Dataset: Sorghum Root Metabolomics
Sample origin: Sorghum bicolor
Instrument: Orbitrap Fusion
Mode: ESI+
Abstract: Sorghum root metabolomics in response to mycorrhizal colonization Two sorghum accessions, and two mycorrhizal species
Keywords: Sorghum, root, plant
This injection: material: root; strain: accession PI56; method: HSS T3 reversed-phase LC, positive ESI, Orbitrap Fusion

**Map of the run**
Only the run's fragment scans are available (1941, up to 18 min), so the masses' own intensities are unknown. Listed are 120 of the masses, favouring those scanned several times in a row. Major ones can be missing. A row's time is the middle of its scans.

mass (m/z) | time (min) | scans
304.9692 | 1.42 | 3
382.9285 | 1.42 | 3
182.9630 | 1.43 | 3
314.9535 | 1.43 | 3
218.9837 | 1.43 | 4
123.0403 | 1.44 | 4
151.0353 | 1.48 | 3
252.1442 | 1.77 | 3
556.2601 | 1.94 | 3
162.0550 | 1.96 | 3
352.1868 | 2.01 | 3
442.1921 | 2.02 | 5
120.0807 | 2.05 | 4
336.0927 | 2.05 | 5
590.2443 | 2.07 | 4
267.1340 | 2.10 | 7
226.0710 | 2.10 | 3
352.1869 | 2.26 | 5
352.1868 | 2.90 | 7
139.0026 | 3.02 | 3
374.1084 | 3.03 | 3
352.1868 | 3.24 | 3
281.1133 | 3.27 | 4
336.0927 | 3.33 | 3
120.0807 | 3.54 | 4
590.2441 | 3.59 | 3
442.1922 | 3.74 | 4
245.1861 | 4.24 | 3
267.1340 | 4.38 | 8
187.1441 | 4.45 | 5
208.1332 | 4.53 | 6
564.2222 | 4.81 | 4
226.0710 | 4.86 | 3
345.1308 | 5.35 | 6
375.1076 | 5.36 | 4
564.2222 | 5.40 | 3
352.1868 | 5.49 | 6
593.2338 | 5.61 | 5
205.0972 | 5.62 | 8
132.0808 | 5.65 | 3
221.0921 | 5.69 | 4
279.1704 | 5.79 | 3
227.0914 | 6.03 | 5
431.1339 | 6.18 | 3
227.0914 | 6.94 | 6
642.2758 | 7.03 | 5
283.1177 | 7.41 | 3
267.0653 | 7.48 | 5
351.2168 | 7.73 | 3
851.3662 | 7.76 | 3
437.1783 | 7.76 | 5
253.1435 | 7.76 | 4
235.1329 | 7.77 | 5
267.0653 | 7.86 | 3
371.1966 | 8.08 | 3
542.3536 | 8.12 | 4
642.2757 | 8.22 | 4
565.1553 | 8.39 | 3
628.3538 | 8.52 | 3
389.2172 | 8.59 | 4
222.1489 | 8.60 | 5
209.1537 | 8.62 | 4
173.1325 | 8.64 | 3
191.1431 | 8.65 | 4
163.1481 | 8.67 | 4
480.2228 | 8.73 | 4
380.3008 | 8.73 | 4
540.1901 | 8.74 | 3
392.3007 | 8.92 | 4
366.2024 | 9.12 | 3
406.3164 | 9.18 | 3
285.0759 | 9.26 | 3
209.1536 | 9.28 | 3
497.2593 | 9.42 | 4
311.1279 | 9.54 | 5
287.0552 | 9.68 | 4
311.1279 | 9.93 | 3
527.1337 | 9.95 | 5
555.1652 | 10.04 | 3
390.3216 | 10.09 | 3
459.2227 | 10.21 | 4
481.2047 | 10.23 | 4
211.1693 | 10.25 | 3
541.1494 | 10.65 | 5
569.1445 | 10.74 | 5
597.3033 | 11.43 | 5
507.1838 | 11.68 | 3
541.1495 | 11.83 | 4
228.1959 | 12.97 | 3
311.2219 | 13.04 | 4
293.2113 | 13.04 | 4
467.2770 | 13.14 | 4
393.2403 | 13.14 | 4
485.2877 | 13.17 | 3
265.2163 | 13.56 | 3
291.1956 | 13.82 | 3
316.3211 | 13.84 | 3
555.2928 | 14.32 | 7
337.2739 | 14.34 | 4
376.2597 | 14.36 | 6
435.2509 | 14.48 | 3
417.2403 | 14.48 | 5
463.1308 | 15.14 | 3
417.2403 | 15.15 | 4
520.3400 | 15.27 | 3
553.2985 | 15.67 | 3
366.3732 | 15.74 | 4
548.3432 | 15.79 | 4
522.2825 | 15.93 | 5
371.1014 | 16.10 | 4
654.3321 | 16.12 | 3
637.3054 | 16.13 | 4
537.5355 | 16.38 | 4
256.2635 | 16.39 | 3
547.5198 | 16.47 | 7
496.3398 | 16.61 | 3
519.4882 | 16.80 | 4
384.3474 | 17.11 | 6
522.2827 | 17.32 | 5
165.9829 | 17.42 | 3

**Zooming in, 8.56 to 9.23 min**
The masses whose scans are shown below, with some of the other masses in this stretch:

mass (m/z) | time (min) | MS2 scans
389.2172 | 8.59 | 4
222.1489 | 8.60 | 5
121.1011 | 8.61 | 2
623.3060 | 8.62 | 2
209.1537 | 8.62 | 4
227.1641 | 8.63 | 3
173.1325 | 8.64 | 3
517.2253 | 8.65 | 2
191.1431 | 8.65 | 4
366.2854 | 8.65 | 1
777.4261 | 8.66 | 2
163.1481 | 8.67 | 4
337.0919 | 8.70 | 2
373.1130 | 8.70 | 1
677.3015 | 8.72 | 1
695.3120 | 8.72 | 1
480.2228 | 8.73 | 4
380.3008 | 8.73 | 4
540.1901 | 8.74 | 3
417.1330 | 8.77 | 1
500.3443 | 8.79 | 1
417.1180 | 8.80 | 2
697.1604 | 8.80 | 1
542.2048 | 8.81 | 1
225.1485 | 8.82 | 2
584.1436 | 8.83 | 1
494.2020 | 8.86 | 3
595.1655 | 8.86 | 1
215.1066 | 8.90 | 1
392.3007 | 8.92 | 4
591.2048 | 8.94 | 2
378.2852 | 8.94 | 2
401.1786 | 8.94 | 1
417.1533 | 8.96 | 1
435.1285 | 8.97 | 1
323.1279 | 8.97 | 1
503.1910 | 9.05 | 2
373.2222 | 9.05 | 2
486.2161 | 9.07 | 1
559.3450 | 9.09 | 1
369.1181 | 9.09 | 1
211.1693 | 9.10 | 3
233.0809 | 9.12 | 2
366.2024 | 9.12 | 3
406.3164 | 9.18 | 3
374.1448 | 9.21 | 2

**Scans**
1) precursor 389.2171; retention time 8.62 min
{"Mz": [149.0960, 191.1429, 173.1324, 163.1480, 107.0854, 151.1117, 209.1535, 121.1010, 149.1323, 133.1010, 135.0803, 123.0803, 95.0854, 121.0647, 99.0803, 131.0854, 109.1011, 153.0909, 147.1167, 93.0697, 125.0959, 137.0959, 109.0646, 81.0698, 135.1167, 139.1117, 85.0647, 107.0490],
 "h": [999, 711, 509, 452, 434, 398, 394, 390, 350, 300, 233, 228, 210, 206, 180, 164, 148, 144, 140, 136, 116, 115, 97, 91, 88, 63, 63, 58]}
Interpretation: C19H33O8+; most likely C19H32O8 as [M+H]+. No structure assigned. Likely class: Fatty Acyls.
Peak assignments:
- m/z 209.1535 C13H21O2+
- m/z 191.1429 C13H19O+
- m/z 173.1324 C13H17+
- m/z 163.1480 C12H19+
- m/z 153.0909 C9H13O2+
- m/z 151.1117 C10H15O+
- m/z 149.1323 C11H17+
- m/z 149.0960 C10H13O+
- m/z 147.1167 C11H15+
- m/z 139.1117 C9H15O+
- m/z 137.0959 C9H13O+
- m/z 135.1167 C10H15+
- m/z 135.0803 C9H11O+
- m/z 133.1010 C10H13+
- m/z 131.0854 C10H11+
- m/z 125.0959 C8H13O+
- m/z 123.0803 C8H11O+
- m/z 121.1010 C9H13+
- m/z 121.0647 C8H9O+
- m/z 109.1011 C8H13+
- m/z 109.0646 C7H9O+
- m/z 107.0854 C8H11+
- m/z 107.0490 C7H7O+
- m/z 99.0803 C6H11O+
- m/z 95.0854 C7H11+
- m/z 93.0697 C7H9+
- m/z 85.0647 C5H9O+
- m/z 81.0698 C6H9+

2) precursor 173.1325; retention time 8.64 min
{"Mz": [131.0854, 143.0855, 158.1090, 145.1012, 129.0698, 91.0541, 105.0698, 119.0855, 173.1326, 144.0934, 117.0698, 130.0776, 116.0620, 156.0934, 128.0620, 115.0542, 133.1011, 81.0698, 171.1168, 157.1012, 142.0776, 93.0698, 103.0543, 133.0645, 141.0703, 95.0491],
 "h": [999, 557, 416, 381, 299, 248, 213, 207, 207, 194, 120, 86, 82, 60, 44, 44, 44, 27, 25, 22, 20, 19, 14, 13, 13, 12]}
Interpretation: Ion formula C13H17+; adduct and structure open.
Peak assignments:
- m/z 173.1326 C13H17+ precursor
- m/z 158.1090 C12H14+•
- m/z 145.1012 C11H13+ loss of C2H4
- m/z 144.0934 C11H12+•
- m/z 143.0855 C11H11+ loss of C2H6
- m/z 133.1011 C10H13+ loss of C3H4
- m/z 131.0854 C10H11+ loss of C3H6
- m/z 129.0698 C10H9+ loss of C3H8
- m/z 119.0855 C9H11+ loss of C4H6
- m/z 117.0698 C9H9+ loss of C4H8
- m/z 115.0542 C9H7+ loss of C4H10
- m/z 105.0698 C8H9+ loss of C5H8
- m/z 91.0541 C7H7+ loss of C6H10

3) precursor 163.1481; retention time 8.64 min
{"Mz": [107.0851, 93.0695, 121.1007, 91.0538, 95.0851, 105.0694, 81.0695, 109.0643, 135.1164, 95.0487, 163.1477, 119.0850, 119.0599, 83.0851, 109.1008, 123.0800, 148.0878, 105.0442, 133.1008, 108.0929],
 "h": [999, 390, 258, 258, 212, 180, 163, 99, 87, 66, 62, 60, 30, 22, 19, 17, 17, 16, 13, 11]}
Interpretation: Ion formula C12H19+; adduct and structure open.
Peak assignments:
- m/z 163.1477 C12H19+ precursor
- m/z 135.1164 C10H15+ loss of C2H4
- m/z 121.1007 C9H13+ loss of C3H6
- m/z 119.0850 C9H11+ loss of C3H8
- m/z 107.0851 C8H11+ loss of C4H8
- m/z 105.0694 C8H9+ loss of C4H10
- m/z 95.0851 C7H11+ loss of C5H8
- m/z 93.0695 C7H9+ loss of C5H10
- m/z 91.0538 C7H7+ loss of C5H12
- m/z 81.0695 C6H9+ loss of C6H10

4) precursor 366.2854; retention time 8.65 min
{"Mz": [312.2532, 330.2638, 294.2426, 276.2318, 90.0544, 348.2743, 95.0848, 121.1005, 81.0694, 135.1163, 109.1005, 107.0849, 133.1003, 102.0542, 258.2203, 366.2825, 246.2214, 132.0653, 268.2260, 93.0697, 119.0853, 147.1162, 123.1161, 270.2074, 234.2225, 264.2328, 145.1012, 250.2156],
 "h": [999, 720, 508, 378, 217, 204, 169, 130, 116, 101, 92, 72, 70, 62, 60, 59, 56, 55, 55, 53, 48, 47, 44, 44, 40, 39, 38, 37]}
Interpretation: C18H40NO6+; most likely C18H39NO6 as [M+H]+. No structure assigned.
Peak assignments:
- m/z 366.2825 C18H40NO6+ precursor
- m/z 348.2743 C18H38NO5+ loss of H2O
- m/z 312.2532 C18H34NO3+ loss of 3 H2O
- m/z 294.2426 C18H32NO2+
- m/z 276.2318 C18H30NO+
- m/z 268.2260 C16H30NO2+
- m/z 246.2214 C17H28N+
- m/z 147.1162 C11H15+
- m/z 135.1163 C10H15+
- m/z 133.1003 C10H13+
- m/z 132.0653 C5H10NO3+
- m/z 123.1161 C9H15+
- m/z 121.1005 C9H13+
- m/z 119.0853 C9H11+
- m/z 109.1005 C8H13+
- m/z 107.0849 C8H11+
- m/z 102.0542 C4H8NO2+
- m/z 95.0848 C7H11+
- m/z 93.0697 C7H9+
- m/z 90.0544 C3H8NO2+
- m/z 81.0694 C6H9+

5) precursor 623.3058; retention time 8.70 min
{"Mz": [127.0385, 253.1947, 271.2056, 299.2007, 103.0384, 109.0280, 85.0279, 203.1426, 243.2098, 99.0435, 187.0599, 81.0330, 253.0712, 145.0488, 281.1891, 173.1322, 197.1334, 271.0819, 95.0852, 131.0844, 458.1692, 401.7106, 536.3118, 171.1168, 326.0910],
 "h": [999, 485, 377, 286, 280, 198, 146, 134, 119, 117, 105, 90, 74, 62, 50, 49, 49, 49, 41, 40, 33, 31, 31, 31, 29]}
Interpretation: Ion formula C32H47O12+; adduct and structure open.
Peak assignments:
- m/z 281.1891 C20H25O+
- m/z 271.2056 C19H27O+
- m/z 253.1947 C19H25+
- m/z 243.2098 C18H27+
- m/z 203.1426 C14H19O+
- m/z 187.0599 C8H11O5+
- m/z 173.1322 C13H17+
- m/z 145.0488 C6H9O4+
- m/z 127.0385 C6H7O3+
- m/z 109.0280 C6H5O2+
- m/z 103.0384 C4H7O3+
- m/z 99.0435 C5H7O2+
- m/z 95.0852 C7H11+
- m/z 85.0279 C4H5O2+
- m/z 81.0330 C5H5O+

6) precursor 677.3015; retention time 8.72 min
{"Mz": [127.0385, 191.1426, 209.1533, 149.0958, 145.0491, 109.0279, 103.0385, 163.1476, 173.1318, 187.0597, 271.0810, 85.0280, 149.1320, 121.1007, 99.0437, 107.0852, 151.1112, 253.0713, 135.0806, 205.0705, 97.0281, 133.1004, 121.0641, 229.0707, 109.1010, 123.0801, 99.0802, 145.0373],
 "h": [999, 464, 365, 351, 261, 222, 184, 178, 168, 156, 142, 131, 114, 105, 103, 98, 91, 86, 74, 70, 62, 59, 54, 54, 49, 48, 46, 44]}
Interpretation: Ion formula C31H49O16+; adduct and structure open.
Peak assignments:
- m/z 271.0810 C12H15O7+
- m/z 229.0707 C10H13O6+
- m/z 209.1533 C13H21O2+
- m/z 205.0705 C8H13O6+
- m/z 191.1426 C13H19O+
- m/z 187.0597 C8H11O5+
- m/z 173.1318 C13H17+
- m/z 163.1476 C12H19+
- m/z 151.1112 C10H15O+
- m/z 149.1320 C11H17+
- m/z 149.0958 C10H13O+
- m/z 145.0491 C6H9O4+
- m/z 135.0806 C9H11O+
- m/z 133.1004 C10H13+
- m/z 127.0385 C6H7O3+
- m/z 123.0801 C8H11O+
- m/z 121.1007 C9H13+
- m/z 121.0641 C8H9O+
- m/z 109.1010 C8H13+
- m/z 109.0279 C6H5O2+
- m/z 107.0852 C8H11+
- m/z 103.0385 C4H7O3+
- m/z 99.0802 C6H11O+
- m/z 99.0437 C5H7O2+
- m/z 97.0281 C5H5O2+
- m/z 85.0280 C4H5O2+

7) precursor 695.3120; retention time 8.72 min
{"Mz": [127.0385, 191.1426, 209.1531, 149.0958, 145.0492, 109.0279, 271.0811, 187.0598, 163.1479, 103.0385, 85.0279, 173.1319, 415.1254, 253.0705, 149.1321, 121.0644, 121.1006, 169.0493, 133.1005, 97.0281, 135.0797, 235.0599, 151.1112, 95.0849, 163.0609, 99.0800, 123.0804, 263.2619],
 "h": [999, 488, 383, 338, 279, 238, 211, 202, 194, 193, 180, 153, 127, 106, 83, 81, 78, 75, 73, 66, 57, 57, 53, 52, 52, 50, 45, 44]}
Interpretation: C31H51O17+; most likely C31H50O17 as [M+H]+. No structure assigned. Likely class: Saccharolipids.
Peak assignments:
- m/z 271.0811 C12H15O7+
- m/z 253.0705 C12H13O6+
- m/z 235.0599 C12H11O5+
- m/z 209.1531 C13H21O2+
- m/z 191.1426 C13H19O+
- m/z 187.0598 C8H11O5+
- m/z 173.1319 C13H17+
- m/z 169.0493 C8H9O4+
- m/z 163.1479 C12H19+
- m/z 151.1112 C10H15O+
- m/z 149.1321 C11H17+
- m/z 149.0958 C10H13O+
- m/z 145.0492 C6H9O4+
- m/z 135.0797 C9H11O+
- m/z 133.1005 C10H13+
- m/z 127.0385 C6H7O3+
- m/z 123.0804 C8H11O+
- m/z 121.1006 C9H13+
- m/z 121.0644 C8H9O+
- m/z 109.0279 C6H5O2+
- m/z 103.0385 C4H7O3+
- m/z 99.0800 C6H11O+
- m/z 97.0281 C5H5O2+
- m/z 95.0849 C7H11+
- m/z 85.0279 C4H5O2+

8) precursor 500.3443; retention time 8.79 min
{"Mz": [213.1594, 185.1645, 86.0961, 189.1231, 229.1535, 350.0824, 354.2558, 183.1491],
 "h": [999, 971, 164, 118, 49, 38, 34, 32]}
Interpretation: C24H46N5O6+; most likely C24H45N5O6 as [M+H]+. No structure assigned.
Chance of each structure for C24H45N5O6 [M+H]+:
- CC(C)CC(N)C(=O)NC(C(=O)NC(C(=O)NC(CC(C)C)C(=O)NCC(=O)O)C(C)C)C(C)C (in silico): 0.06
- CCC(C)C(NC(=O)C(N)C(C)C)C(=O)NC(C(=O)NC(C(=O)NCC(=O)O)C(C)CC)C(C)C: 0.04
- not listed: 0.90
Peak assignments:
- m/z 229.1535 C11H21N2O3+
- m/z 213.1594 C11H21N2O2+
- m/z 189.1231 C8H17N2O3+
- m/z 185.1645 C10H21N2O+
- m/z 86.0961 C5H12N+

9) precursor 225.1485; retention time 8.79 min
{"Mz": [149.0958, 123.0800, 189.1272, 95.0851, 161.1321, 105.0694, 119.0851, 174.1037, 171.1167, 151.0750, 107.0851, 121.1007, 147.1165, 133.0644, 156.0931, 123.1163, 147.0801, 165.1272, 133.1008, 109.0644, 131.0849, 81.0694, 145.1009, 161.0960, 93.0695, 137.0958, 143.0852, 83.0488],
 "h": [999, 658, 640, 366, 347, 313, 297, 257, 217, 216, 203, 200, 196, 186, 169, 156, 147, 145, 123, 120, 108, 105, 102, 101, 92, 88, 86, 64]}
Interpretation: C13H21O3+; most likely C13H20O3 as [M+H]+. No structure assigned.
Peak assignments:
- m/z 189.1272 C13H17O+ loss of 2 H2O
- m/z 174.1037 C12H14O+•
- m/z 171.1167 C13H15+ loss of 3 H2O
- m/z 165.1272 C11H17O+ loss of C2H4O2
- m/z 161.1321 C12H17+ loss of CH2O2 + H2O
- m/z 161.0960 C11H13O+
- m/z 156.0931 C12H12+•
- m/z 151.0750 C9H11O2+ loss of C4H10O
- m/z 149.0958 C10H13O+ loss of C3H8O2
- m/z 147.1165 C11H15+ loss of C2H6O3
- m/z 147.0801 C10H11O+
- m/z 145.1009 C11H13+
- m/z 143.0852 C11H11+
- m/z 137.0958 C9H13O+ loss of C4H8O2
- m/z 133.1008 C10H13+ loss of C3H8O3
- m/z 131.0849 C10H11+
- m/z 123.1163 C9H15+
- m/z 123.0800 C8H11O+
- m/z 121.1007 C9H13+
- m/z 119.0851 C9H11+
- m/z 109.0644 C7H9O+
- m/z 107.0851 C8H11+
- m/z 105.0694 C8H9+
- m/z 95.0851 C7H11+
- m/z 93.0695 C7H9+
- m/z 83.0488 C5H7O+
- m/z 81.0694 C6H9+

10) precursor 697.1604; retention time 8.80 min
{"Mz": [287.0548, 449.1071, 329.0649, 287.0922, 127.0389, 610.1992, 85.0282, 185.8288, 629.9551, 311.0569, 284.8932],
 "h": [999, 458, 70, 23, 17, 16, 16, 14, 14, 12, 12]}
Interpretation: C30H33O19+; most likely C30H32O19 as [M+H]+. No structure assigned. Likely class: Flavonoids.
Chance of each structure for C30H32O19 [M+H]+:
- O=C(O)CC(=O)OCC1OC(OCC2OC(Oc3c(-c4ccc(O)cc4)oc4cc(O)cc(O)c4c3=O)C(O)C(O)C2O)C(O)C(O)C1O (in silico): 0.09
- O=C(O)CC(=O)OCC1OC(Oc2c(-c3ccc(OC4OC(CO)C(O)C(O)C4O)cc3)oc3cc(O)cc(O)c3c2=O)C(O)C(O)C1O (in silico): 0.04
- Kaempferol 3-(6''-malonylglucoside)-7-glucoside, O=C(O)CC(=O)OCC1OC(Oc2c(-c3ccc(O)cc3)oc3cc(OC4OC(CO)C(O)C(O)C4O)cc(O)c3c2=O)C(O)C(O)C1O: 0.04
- not listed: 0.83
Peak assignments:
- m/z 449.1071 C21H21O11+
- m/z 329.0649 C17H13O7+
- m/z 287.0548 C15H11O6+

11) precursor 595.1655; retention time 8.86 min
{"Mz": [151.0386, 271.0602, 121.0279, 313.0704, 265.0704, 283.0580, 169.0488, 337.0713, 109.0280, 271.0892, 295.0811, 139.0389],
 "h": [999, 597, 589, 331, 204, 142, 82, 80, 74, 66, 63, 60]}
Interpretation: Ion formula C27H31O15+; adduct and structure open.
Peak assignments:
- m/z 313.0704 C17H13O6+
- m/z 295.0811 C14H15O7+
- m/z 271.0602 C15H11O5+
- m/z 265.0704 C13H13O6+
- m/z 169.0488 C8H9O4+
- m/z 151.0386 C8H7O3+
- m/z 139.0389 C7H7O3+
- m/z 121.0279 C7H5O2+
- m/z 109.0280 C6H5O2+

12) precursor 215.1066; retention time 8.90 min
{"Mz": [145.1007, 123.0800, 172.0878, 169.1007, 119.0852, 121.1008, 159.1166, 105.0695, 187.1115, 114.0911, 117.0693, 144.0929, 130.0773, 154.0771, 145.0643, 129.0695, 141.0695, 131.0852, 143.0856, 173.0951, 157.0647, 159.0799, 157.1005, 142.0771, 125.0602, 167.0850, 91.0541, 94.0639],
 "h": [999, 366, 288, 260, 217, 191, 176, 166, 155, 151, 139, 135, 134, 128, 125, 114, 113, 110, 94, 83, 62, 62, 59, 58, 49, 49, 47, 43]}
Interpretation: Ion formula C14H15O2+; adduct and structure open.
Peak assignments:
- m/z 187.1115 C13H15O+ loss of CO
- m/z 173.0951 C12H13O+ loss of C2H2O
- m/z 172.0878 C12H12O+•
- m/z 169.1007 C13H13+ loss of CH2O2
- m/z 167.0850 C13H11+ loss of CH4O2
- m/z 159.1166 C12H15+ loss of C2O2
- m/z 159.0799 C11H11O+ loss of C3H4O
- m/z 157.1005 C12H13+ loss of C2H2O2
- m/z 157.0647 C11H9O+ loss of C3H6O
- m/z 154.0771 C12H10+•
- m/z 145.1007 C11H13+ loss of C3H2O2
- m/z 145.0643 C10H9O+ loss of C4H6O
- m/z 144.0929 C11H12+•
- m/z 143.0856 C11H11+ loss of C3H4O2
- m/z 141.0695 C11H9+ loss of C3H6O2
- m/z 131.0852 C10H11+ loss of C4H4O2
- m/z 130.0773 C10H10+•
- m/z 129.0695 C10H9+ loss of C4H6O2
- m/z 125.0602 C7H9O2+ loss of C7H6
- m/z 123.0800 C8H11O+ loss of C6H4O
- m/z 119.0852 C9H11+ loss of C5H4O2
- m/z 117.0693 C9H9+ loss of C5H6O2
- m/z 105.0695 C8H9+
- m/z 91.0541 C7H7+

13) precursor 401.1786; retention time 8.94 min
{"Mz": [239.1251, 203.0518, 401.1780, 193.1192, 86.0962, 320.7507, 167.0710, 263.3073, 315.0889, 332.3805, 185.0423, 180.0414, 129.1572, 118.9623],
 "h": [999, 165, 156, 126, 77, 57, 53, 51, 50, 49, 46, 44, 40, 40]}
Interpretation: C17H30NaO9+; most likely C17H30O9 as [M+Na]+. No structure assigned.
Peak assignments:
- m/z 401.1780 C17H30NaO9+ precursor
- m/z 239.1251 C11H20NaO4+
- m/z 203.0518 C6H12NaO6+
- m/z 193.1192 C10H18NaO2+
- m/z 185.0423 C6H10NaO5+

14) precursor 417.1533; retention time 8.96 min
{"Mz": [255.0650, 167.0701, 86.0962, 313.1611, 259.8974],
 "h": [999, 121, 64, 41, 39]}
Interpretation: Appears at about the same time as scan 13, and together they fit one molecule, C17H30O9, as [M+Na]+ there and [M+K]+ here. Without that clue: By mass alone: 167.0701 C9H11O3+, 86.0962 C5H12N+.

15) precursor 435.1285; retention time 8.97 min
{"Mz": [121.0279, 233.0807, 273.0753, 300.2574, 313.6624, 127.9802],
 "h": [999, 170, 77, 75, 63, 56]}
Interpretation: Ion formula C21H23O10+; adduct and structure open.
Peak assignments:
- m/z 273.0753 C15H13O5+
- m/z 233.0807 C13H13O4+
- m/z 121.0279 C7H5O2+

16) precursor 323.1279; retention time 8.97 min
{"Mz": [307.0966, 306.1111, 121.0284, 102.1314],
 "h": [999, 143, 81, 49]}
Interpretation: C20H19O4+; most likely C20H18O4 as [M+H]+. No structure assigned.

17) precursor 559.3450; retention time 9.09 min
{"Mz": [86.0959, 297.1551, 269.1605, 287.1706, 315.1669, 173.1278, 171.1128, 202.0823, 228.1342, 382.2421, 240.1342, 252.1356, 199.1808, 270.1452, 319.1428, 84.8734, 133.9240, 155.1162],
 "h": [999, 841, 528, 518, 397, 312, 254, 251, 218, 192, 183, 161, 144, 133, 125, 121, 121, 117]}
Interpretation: C25H47N6O8+; most likely C25H46N6O8 as [M+H]+. No structure assigned. Likely class: Carboxylic acids and derivatives.
Peak assignments:
- m/z 382.2421 C17H36NO8+
- m/z 315.1669 C15H25NO6+•
- m/z 297.1551 C13H21N4O4+
- m/z 287.1706 C12H23N4O4+
- m/z 270.1452 C14H22O5+•
- m/z 269.1605 C12H21N4O3+
- m/z 240.1342 C11H18N3O3+
- m/z 228.1342 C10H18N3O3+
- m/z 202.0823 C7H12N3O4+
- m/z 199.1808 C11H23N2O+
- m/z 173.1278 C8H17N2O2+
- m/z 171.1128 C8H15N2O2+
- m/z 86.0959 C5H12N+

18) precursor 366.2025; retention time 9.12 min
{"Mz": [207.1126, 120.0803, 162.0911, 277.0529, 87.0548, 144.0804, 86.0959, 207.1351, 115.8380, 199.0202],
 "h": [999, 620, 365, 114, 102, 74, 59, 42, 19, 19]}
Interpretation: C18H28N3O5+; most likely C18H27N3O5 as [M+H]+. No structure assigned. Likely class: Polypeptides.
Chance of each structure for C18H27N3O5 [M+H]+:
- Ser-Phe-Leu, CC(C)CC(NC(=O)C(Cc1ccccc1)NC(=O)C(N)CO)C(=O)O: 0.23
- Ser-Phe-Ile, CCC(C)C(NC(=O)C(Cc1ccccc1)NC(=O)C(N)CO)C(=O)O: 0.15
- not listed: 0.62
Peak assignments:
- m/z 207.1126 C11H15N2O2+
- m/z 162.0911 C10H12NO+
- m/z 144.0804 C10H10N+
- m/z 120.0803 C8H10N+
- m/z 87.0548 C3H7N2O+
- m/z 86.0959 C5H12N+

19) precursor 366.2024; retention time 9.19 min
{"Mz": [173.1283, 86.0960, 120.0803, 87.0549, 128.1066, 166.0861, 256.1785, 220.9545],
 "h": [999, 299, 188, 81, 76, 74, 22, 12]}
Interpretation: Tentatively Ser-Leu-Phe, CC(C)CC(NC(=O)C(N)CO)C(=O)NC(Cc1ccccc1)C(=O)O or a related isomer (C18H27N3O5, [M+H]+). Likely class: Polypeptides.
Chance of each structure for C18H27N3O5 [M+H]+:
- Ser-Leu-Phe, CC(C)CC(NC(=O)C(N)CO)C(=O)NC(Cc1ccccc1)C(=O)O: 0.26
- Ser-Ile-Phe, CCC(C)C(NC(=O)C(N)CO)C(=O)NC(Cc1ccccc1)C(=O)O: 0.07
- not listed: 0.67
Peak assignments:
- m/z 173.1283 C8H17N2O2+
- m/z 166.0861 C9H12NO2+
- m/z 128.1066 C7H14NO+
- m/z 120.0803 C8H10N+
- m/z 87.0549 C3H7N2O+
- m/z 86.0960 C5H12N+

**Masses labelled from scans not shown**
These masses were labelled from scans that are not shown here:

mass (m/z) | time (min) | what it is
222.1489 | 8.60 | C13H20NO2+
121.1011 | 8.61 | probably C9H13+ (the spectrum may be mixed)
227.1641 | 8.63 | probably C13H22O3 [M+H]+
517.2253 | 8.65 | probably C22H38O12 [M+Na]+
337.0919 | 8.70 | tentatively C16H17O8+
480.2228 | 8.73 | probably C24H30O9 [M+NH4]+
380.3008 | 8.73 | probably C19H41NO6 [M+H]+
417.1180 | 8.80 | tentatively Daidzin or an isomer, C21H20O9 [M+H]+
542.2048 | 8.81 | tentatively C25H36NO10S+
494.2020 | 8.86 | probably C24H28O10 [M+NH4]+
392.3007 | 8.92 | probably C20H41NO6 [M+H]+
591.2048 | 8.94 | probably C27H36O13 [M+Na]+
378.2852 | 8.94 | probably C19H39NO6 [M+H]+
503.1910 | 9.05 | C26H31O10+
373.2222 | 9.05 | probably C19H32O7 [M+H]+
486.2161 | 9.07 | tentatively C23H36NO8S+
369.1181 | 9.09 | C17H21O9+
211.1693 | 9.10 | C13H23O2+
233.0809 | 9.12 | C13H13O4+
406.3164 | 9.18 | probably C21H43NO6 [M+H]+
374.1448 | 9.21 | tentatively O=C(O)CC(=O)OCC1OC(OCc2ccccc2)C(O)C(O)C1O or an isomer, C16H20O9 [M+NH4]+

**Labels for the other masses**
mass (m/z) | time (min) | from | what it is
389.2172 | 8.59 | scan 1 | probably C19H32O8 [M+H]+
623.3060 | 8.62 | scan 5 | C32H47O12+
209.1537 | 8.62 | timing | probably [M+H-H2O]+ of the molecule that gives 227.1641 (C13H22O3)
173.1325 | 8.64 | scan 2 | C13H17+
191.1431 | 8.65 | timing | probably [M+H-2H2O]+ of the molecule that gives 227.1641 (C13H22O3)
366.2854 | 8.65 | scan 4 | probably C18H39NO6 [M+H]+
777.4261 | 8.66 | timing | probably [2M+H]+ of the molecule that gives 389.2172 (C19H32O8)
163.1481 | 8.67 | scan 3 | C12H19+
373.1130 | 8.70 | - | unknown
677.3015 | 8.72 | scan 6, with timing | probably [M+H-H2O]+ of the molecule that gives 695.3120 (C31H50O17)
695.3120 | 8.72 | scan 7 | probably C31H50O17 [M+H]+
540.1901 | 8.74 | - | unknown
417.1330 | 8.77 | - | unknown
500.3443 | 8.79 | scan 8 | probably C24H45N5O6 [M+H]+
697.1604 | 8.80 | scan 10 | probably C30H32O19 [M+H]+
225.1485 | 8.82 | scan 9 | probably C13H20O3 [M+H]+
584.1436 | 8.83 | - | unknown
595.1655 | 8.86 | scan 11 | C27H31O15+
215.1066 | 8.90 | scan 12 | C14H15O2+
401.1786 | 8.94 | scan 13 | probably C17H30O9 [M+Na]+
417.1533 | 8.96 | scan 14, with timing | probably [M+K]+ of the molecule that gives 401.1786 (C17H30O9)
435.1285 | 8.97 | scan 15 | C21H23O10+
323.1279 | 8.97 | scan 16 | probably C20H18O4 [M+H]+
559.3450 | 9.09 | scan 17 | probably C25H46N6O8 [M+H]+
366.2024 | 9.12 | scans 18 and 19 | tentatively Ser-Leu-Phe or an isomer, C18H27N3O5 [M+H]+

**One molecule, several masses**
- At 8.59 min, 2 masses probably come from one molecule, C19H32O8: 389.2172 [M+H]+ and 777.4261 [2M+H]+.
- At 8.63 min, 3 masses probably come from one molecule, C13H22O3: 227.1641 [M+H]+, 209.1537 [M+H-H2O]+ and 191.1431 [M+H-2H2O]+.
- At 8.72 min, 2 masses probably come from one molecule, C31H50O17: 695.3120 [M+H]+ and 677.3015 [M+H-H2O]+.
- At 8.94 min, 2 masses probably come from one molecule, C17H30O9: 401.1786 [M+Na]+ and 417.1533 [M+K]+.